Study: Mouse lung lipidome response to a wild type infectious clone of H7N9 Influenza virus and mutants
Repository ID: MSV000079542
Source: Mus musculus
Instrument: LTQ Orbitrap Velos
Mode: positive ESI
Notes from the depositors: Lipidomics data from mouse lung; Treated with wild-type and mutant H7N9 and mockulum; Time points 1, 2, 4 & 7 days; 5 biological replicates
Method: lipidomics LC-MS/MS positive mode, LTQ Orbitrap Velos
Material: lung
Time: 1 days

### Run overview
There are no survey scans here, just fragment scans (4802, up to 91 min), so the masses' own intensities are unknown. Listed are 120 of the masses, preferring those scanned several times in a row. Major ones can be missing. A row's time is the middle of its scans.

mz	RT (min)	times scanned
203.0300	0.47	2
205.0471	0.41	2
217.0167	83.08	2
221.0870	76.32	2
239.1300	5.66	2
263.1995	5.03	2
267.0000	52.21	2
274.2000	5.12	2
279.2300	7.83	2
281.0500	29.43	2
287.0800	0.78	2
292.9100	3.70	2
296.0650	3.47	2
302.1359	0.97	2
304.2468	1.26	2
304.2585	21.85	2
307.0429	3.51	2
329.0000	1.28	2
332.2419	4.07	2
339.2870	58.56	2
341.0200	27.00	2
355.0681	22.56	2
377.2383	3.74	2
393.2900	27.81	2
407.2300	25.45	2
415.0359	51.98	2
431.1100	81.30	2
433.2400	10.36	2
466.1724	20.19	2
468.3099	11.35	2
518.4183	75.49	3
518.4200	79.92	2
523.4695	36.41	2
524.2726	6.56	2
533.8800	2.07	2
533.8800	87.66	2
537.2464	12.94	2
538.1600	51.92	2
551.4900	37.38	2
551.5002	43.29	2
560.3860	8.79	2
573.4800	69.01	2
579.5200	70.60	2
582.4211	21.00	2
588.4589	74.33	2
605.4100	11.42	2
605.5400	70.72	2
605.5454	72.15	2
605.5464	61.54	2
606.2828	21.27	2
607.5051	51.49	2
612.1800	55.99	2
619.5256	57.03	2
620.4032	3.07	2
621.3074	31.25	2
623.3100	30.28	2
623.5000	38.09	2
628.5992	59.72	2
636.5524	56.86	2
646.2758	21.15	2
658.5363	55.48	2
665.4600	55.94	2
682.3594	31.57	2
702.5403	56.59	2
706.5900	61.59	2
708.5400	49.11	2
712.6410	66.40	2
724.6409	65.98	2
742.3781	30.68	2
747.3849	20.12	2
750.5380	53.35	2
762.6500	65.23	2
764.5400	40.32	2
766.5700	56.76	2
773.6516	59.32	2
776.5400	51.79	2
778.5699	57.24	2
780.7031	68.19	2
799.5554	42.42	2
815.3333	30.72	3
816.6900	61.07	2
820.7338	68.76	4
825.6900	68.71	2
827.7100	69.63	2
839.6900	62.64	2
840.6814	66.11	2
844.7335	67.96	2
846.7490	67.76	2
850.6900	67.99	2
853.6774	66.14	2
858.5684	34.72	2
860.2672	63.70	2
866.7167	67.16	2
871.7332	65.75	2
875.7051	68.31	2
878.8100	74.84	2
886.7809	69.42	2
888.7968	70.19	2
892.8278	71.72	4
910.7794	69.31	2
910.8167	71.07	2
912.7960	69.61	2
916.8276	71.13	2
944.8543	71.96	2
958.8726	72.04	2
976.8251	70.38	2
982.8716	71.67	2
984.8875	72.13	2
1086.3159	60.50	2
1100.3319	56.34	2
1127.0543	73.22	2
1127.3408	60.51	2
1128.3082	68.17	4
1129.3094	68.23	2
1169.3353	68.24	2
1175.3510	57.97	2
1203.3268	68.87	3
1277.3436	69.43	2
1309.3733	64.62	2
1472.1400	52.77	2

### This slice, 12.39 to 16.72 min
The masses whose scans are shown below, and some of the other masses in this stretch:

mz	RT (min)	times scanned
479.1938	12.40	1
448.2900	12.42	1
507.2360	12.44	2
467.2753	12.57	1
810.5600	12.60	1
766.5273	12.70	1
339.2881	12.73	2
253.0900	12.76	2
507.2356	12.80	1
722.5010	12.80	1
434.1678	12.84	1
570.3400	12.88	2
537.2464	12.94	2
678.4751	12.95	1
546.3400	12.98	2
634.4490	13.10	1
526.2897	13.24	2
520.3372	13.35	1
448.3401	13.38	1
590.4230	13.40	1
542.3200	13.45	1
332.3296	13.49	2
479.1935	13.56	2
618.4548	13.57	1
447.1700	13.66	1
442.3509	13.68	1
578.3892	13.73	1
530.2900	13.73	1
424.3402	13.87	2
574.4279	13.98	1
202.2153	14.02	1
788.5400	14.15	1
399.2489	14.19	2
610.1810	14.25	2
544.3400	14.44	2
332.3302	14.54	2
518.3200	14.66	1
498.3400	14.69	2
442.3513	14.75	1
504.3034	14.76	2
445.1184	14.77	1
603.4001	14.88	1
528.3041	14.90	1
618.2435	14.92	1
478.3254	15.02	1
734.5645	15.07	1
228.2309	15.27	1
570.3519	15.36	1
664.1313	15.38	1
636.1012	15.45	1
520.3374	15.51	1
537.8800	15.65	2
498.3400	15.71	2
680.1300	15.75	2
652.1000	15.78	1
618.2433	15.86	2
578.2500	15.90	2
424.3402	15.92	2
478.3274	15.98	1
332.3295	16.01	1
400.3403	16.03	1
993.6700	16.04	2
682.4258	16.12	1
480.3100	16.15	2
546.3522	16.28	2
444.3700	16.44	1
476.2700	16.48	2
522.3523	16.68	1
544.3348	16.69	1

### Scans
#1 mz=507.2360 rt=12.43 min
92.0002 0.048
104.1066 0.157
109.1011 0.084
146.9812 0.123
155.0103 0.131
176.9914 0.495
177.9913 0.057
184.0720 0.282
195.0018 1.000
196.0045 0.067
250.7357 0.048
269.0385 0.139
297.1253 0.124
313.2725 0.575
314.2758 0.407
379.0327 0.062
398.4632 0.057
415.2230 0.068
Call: Low-mass fragments fit 109.1011 C8H13+, 104.1066 C5H14NO+.

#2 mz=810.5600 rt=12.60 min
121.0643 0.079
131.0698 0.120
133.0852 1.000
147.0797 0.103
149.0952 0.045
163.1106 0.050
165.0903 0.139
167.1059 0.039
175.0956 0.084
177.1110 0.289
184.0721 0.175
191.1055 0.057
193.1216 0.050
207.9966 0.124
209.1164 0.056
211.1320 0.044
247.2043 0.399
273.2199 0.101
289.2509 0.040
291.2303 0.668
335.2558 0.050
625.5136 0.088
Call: Low-mass fragments fit 131.0698 C6H11O3+, 121.0643 C8H9O+.

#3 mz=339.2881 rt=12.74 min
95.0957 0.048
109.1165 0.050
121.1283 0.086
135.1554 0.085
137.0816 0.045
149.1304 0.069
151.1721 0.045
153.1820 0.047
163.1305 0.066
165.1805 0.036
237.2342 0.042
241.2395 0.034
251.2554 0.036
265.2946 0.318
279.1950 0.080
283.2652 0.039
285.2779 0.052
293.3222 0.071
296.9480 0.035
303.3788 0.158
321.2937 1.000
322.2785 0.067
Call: The ion is C21H39O3+. This scan alone may not settle the call. Some main peaks are unassigned, so the spectrum may be mixed.

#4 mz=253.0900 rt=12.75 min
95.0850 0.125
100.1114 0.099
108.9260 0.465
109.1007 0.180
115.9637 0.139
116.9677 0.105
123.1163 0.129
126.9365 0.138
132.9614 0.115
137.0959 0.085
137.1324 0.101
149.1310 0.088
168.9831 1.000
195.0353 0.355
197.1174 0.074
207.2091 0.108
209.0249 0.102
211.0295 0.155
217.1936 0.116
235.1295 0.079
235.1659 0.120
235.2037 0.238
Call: Low-mass fragments fit 137.0959 C9H13O+, 123.1163 C9H15+, 109.1007 C8H13+, 95.0850 C7H11+.

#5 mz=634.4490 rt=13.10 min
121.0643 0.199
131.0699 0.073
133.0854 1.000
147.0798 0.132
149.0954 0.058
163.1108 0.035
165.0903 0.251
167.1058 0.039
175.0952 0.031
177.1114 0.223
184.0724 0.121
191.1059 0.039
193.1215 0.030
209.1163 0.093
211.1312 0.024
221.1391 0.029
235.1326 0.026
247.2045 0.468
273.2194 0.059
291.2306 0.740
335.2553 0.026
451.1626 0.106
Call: [M+NH4]+ of C33H60O10: Nonoxynol-9, CCCCCCCCCc1ccc(OCCOCCOCCOCCOCCOCCOCCOCCOCCO)cc1, or an isomer much like it. Confidence 0.96. Class: Phenol ethers.
Fragment ions:
- 121.0643 C8H9O+
- 131.0699 C6H11O3+
- 133.0854 C6H13O3+
- 147.0798 C10H11O+
- 149.0954 C10H13O+
- 165.0903 C10H13O2+
- 177.1114 C8H17O4+
- 209.1163 C12H17O3+
- 247.2045 C17H27O+
- 273.2194 C19H29O+
- 291.2306 C19H31O2+
Possible structures for C33H60O10 [M+NH4]+ (probability):
- Nonoxynol-9, CCCCCCCCCc1ccc(OCCOCCOCCOCCOCCOCCOCCOCCOCCO)cc1: 0.26
- CCC(C)CCC(CC)c1ccc(OCCOCCOCCOCCOCCOCCOCCOCCOCCO)cc1: 0.07
- CCC(C)CC(C)(CC)c1ccc(OCCOCCOCCOCCOCCOCCOCCOCCOCCO)cc1: 0.06
- CCCCCCC(C)(C)c1ccc(OCCOCCOCCOCCOCCOCCOCCOCCOCCO)cc1: 0.05
- none of these: 0.56

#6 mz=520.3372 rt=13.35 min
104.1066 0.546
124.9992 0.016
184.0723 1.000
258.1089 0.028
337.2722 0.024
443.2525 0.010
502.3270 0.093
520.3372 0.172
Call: Level 3: LPC 18:2 | C26H50NO7P | [M+H]+.
Fragment ions:
- 104.1066 C5H14NO+
- 184.0723 C5H15NO4P+
- 502.3270 C26H49NO6P+
- 520.3372 C26H51NO7P+ (precursor)

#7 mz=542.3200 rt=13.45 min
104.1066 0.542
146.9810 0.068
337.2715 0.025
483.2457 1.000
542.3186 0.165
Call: Likely formula C26H50NO7P ([M+Na]+, ion C26H50NNaO7P+). Confidence 0.98. Class: Glycerophospholipids.
Fragment ions:
- 104.1066 C5H14NO+
- 146.9810 C2H5NaO4P+
- 483.2457 C23H41NaO7P+
- 542.3186 C26H50NNaO7P+ (precursor)

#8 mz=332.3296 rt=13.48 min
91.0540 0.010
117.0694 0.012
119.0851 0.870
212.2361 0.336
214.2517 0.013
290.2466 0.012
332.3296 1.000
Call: The ion is C23H42N+. Confidence 1.00. Class: Benzene and substituted derivatives.
Fragment ions:
- 119.0851 C9H11+
- 212.2361 C14H30N+
- 332.3296 C23H42N+ (precursor)

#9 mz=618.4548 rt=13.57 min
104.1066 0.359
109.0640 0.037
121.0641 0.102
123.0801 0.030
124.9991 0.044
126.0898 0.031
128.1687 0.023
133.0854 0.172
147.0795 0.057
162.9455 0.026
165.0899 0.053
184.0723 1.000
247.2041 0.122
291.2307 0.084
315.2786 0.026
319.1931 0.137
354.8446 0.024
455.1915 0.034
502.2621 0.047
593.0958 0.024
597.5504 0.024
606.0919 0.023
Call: Low-mass fragments fit 133.0854 C6H13O3+, 104.1066 C5H14NO+.

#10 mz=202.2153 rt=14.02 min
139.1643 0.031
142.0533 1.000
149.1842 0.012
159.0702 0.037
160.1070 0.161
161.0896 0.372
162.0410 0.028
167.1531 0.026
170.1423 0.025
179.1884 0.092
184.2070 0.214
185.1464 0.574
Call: Tentative composition C12H28NO+. This scan alone may not settle the call. Some main peaks are unassigned, so the spectrum may be mixed.

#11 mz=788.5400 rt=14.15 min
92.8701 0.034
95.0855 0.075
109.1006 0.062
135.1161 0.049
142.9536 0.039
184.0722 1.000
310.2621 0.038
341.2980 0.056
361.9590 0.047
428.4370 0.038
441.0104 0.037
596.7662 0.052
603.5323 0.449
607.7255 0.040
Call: Lipid: PS 36:2 (C42H78NO10P, [M+H]+).
Fragment ions:
- 95.0855 C7H11+
- 109.1006 C8H13+
- 135.1161 C10H15+
- 603.5323 C39H71O4+

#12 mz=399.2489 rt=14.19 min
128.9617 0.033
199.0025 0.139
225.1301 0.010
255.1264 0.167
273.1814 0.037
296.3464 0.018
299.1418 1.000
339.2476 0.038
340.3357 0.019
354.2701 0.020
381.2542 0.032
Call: The ion is C18H40O7P+. This scan alone may not settle the call. Some main peaks are unassigned, so the spectrum may be mixed.

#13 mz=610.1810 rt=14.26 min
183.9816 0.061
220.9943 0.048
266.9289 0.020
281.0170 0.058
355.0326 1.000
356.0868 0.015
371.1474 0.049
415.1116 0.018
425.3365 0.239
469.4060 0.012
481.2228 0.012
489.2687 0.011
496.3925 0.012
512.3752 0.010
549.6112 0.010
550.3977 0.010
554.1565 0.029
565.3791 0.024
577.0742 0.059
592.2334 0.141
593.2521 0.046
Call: Likely siloxane background ion. This scan alone may not settle the call. Confidence 0.93.

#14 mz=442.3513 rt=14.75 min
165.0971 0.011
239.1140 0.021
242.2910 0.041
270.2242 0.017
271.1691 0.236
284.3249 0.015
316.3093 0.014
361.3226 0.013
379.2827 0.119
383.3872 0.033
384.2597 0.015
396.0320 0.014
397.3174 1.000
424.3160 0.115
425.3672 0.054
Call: Formula candidates: C25H48NO5+, score 0.28.

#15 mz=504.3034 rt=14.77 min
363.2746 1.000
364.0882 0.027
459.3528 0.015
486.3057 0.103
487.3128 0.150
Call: Tentatively the lipid LPE 20:3 (C25H46NO7P, [M+H]+). This scan alone may not settle the call. Confidence 0.63.
Fragment ions:
- 363.2746 C22H37NO3+•

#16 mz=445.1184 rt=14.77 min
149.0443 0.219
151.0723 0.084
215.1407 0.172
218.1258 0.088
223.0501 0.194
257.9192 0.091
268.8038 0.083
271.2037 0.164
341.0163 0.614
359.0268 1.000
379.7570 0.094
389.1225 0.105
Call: Likely siloxane background ion. Confidence 0.95.

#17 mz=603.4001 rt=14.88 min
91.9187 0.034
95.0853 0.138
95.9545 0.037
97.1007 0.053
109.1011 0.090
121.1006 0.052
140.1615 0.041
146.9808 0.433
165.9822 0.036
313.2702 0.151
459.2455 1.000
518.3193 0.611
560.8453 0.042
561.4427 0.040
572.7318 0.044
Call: Low-mass fragments fit 121.1006 C9H13+, 109.1011 C8H13+, 97.1007 C7H13+, 95.0853 C7H11+.

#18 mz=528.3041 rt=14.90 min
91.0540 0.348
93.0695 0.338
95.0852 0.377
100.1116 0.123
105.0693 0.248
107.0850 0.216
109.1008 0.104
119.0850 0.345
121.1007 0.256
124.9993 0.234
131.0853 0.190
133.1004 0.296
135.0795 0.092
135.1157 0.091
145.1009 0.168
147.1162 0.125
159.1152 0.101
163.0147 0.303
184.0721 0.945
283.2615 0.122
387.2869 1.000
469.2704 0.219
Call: The ion is C27H47NO7P+. Confidence 1.00.
Fragment ions:
- 91.0540 C7H7+
- 93.0695 C7H9+
- 95.0852 C7H11+
- 100.1116 C6H14N+
- 105.0693 C8H9+
- 107.0850 C8H11+
- 109.1008 C8H13+
- 119.0850 C9H11+
- 121.1007 C9H13+
- 124.9993 C2H6O4P+
- 131.0853 C10H11+
- 133.1004 C10H13+
- 135.0795 C9H11O+
- 135.1157 C10H15+
- 145.1009 C11H13+
- 147.1162 C11H15+
- 159.1152 C12H15+
- 163.0147 C5H8O4P+
- 184.0721 C5H15NO4P+
- 283.2615 C18H35O2+
- 387.2869 C25H39O3+
- 469.2704 C25H42O6P+

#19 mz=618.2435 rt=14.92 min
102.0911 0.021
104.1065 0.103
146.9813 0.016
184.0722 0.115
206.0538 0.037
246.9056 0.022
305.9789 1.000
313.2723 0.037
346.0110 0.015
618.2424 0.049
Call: Formula candidates: C24H41N3NaO14+, score 0.21. Low-mass fragments fit 104.1065 C5H14NO+.

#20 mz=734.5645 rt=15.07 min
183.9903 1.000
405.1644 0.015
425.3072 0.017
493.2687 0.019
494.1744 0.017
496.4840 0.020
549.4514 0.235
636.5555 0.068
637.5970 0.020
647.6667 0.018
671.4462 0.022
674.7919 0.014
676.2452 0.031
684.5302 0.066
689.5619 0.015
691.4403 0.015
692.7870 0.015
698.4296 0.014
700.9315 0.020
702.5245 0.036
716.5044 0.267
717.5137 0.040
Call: Tentative composition C40H81NO8P+. Confidence 0.84. Class: Glycerophospholipids.
Fragment ions:
- 183.9903 C7H5O4P+•
- 636.5555 C39H74NO5+
- 684.5302 C39H75NO6P+

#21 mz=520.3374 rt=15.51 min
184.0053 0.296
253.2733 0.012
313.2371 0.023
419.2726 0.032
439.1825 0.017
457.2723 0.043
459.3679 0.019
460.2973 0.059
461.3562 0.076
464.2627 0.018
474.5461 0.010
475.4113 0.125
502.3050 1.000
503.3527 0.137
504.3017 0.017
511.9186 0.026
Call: The ion is C26H51NO7P+. This scan alone may not settle the call. Confidence 0.98.
Fragment ions:
- 502.3050 C26H47O7P+•

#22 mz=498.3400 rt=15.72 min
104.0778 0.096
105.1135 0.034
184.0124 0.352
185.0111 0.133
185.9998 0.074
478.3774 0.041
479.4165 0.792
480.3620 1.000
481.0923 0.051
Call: Tentative composition C27H48NO7+. This scan alone may not settle the call. Some main peaks are unassigned, so the spectrum may be mixed.

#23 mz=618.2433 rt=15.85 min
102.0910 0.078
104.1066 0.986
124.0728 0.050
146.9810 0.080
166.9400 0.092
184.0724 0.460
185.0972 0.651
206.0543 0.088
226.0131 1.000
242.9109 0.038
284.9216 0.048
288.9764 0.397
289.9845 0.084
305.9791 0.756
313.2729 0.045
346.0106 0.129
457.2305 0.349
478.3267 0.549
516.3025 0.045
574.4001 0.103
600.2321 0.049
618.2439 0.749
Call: Formula candidates: C26H46NNaO10PS+, score 0.16. Low-mass fragments fit 104.1066 C5H14NO+, 102.0910 C5H12NO+.

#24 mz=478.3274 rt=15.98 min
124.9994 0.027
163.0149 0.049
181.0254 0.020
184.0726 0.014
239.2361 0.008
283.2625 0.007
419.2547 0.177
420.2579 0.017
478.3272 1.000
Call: The ion is C24H49NO6P+. Confidence 0.99. Class: Glycerophospholipids.
Fragment ions:
- 124.9994 C2H6O4P+
- 163.0149 C5H8O4P+
- 181.0254 C5H10O5P+
- 184.0726 C5H15NO4P+
- 239.2361 C16H31O+
- 419.2547 C21H40O6P+
- 478.3272 C24H49NO6P+ (precursor)

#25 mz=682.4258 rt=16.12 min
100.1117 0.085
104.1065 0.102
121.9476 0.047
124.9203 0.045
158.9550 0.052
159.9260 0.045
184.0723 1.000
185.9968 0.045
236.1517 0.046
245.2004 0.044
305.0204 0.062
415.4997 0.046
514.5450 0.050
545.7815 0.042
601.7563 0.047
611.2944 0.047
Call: Low-mass fragments fit 104.1065 C5H14NO+, 100.1117 C6H14N+.

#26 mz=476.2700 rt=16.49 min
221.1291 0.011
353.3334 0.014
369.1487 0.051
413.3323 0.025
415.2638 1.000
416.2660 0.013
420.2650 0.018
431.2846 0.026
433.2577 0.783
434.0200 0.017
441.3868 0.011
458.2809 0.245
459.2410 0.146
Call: The ion is C21H44NNaO7P+. This scan alone may not settle the call.

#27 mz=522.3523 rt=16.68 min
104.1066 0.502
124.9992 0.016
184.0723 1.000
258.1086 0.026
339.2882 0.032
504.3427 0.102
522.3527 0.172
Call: Level 3: LPC 18:1 | C26H52NO7P | [M+H]+.
Fragment ions:
- 104.1066 C5H14NO+
- 184.0723 C5H15NO4P+
- 504.3427 C26H51NO6P+
- 522.3527 C26H53NO7P+ (precursor)

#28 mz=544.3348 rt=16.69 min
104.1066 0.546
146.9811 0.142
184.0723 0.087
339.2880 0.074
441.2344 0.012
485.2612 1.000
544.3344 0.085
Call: Elutes with scan 27, and the two masses fit one molecule, C26H52NO7P, as [M+H]+ there and [M+Na]+ here. LPC 18:1, C26H52NO7P, [M+Na]+ (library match). Belongs to lysophosphatidylcholine.
Fragment ions:
- 104.1066 C5H14NO+
- 146.9811 C2H5NaO4P+
- 339.2880 C21H39O3+
- 441.2344 C21H39NaO6P+
- 485.2612 C23H43NaO7P+
- 544.3344 C26H52NNaO7P+ (precursor)

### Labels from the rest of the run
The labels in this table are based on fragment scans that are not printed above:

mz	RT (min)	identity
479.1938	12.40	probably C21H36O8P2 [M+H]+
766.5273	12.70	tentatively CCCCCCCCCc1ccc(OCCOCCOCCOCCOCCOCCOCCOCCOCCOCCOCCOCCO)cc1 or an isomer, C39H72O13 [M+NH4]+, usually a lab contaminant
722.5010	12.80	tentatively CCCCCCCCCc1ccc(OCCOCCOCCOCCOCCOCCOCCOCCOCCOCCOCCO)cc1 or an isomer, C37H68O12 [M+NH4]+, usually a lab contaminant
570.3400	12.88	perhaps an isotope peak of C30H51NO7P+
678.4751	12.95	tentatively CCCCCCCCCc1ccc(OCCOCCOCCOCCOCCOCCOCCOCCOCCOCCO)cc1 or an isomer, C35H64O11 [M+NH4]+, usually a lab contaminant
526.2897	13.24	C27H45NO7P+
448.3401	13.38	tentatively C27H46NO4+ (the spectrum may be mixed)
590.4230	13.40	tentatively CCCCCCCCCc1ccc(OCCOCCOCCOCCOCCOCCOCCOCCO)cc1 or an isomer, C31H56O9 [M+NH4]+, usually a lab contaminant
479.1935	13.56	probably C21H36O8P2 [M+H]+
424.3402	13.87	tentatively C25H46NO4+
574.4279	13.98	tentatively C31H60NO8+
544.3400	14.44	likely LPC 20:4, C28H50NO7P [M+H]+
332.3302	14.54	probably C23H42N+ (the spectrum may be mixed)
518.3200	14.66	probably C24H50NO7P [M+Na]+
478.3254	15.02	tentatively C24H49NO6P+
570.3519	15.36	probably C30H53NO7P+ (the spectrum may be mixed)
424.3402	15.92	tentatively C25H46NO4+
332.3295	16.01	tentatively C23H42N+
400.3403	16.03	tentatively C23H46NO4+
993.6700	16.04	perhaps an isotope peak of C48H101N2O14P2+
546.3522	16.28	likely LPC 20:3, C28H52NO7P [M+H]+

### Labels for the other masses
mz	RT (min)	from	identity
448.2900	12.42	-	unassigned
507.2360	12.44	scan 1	unassigned
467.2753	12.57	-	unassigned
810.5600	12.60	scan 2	unassigned
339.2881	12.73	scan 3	probably C21H39O3+ (the spectrum may be mixed)
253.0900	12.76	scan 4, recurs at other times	unassigned (perhaps background, or a peak's tail)
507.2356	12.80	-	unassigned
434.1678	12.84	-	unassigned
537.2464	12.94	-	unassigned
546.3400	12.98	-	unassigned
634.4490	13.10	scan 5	Nonoxynol-9 or an isomer, C33H60O10 [M+NH4]+, usually a lab contaminant
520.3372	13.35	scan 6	LPC 18:2, C26H50NO7P [M+H]+
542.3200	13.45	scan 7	probably C26H50NO7P [M+Na]+
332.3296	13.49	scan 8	C23H42N+
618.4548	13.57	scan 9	unassigned
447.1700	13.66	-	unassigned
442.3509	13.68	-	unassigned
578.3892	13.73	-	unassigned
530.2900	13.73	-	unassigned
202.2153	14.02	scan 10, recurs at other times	tentatively C12H28NO+ (the spectrum may be mixed) (perhaps background, or a peak's tail)
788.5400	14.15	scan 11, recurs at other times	PS 36:2, C42H78NO10P [M+H]+ (perhaps background, or a peak's tail)
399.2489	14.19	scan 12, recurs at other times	probably C18H40O7P+ (the spectrum may be mixed) (perhaps background, or a peak's tail)
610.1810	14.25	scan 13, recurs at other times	probably a siloxane background ion (perhaps background, or a peak's tail)
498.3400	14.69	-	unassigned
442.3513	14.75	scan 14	unassigned
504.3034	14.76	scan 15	tentatively LPE 20:3, C25H46NO7P [M+H]+
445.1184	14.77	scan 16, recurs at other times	probably a siloxane background ion (perhaps background, or a peak's tail)
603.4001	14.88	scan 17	unassigned
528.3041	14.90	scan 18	C27H47NO7P+
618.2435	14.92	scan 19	unassigned
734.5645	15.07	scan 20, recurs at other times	tentatively C40H81NO8P+ (perhaps background, or a peak's tail)
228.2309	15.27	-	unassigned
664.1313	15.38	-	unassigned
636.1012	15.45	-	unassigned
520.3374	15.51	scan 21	probably C26H51NO7P+
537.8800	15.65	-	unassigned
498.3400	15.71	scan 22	tentatively C27H48NO7+ (the spectrum may be mixed)
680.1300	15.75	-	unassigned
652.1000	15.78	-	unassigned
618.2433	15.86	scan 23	unassigned
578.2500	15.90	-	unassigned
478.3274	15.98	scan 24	C24H49NO6P+
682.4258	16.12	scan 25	unassigned
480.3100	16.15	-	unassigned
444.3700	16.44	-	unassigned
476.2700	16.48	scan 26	probably C21H44NNaO7P+
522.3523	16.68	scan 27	LPC 18:1, C26H52NO7P [M+H]+
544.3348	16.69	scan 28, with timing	probably [M+Na]+ of the molecule that gives 522.3523 (LPC 18:1)

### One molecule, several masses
- At 16.68 min, 2 masses probably come from one molecule, LPC 18:1 (C26H52NO7P): 522.3523 [M+H]+ and 544.3348 [M+Na]+.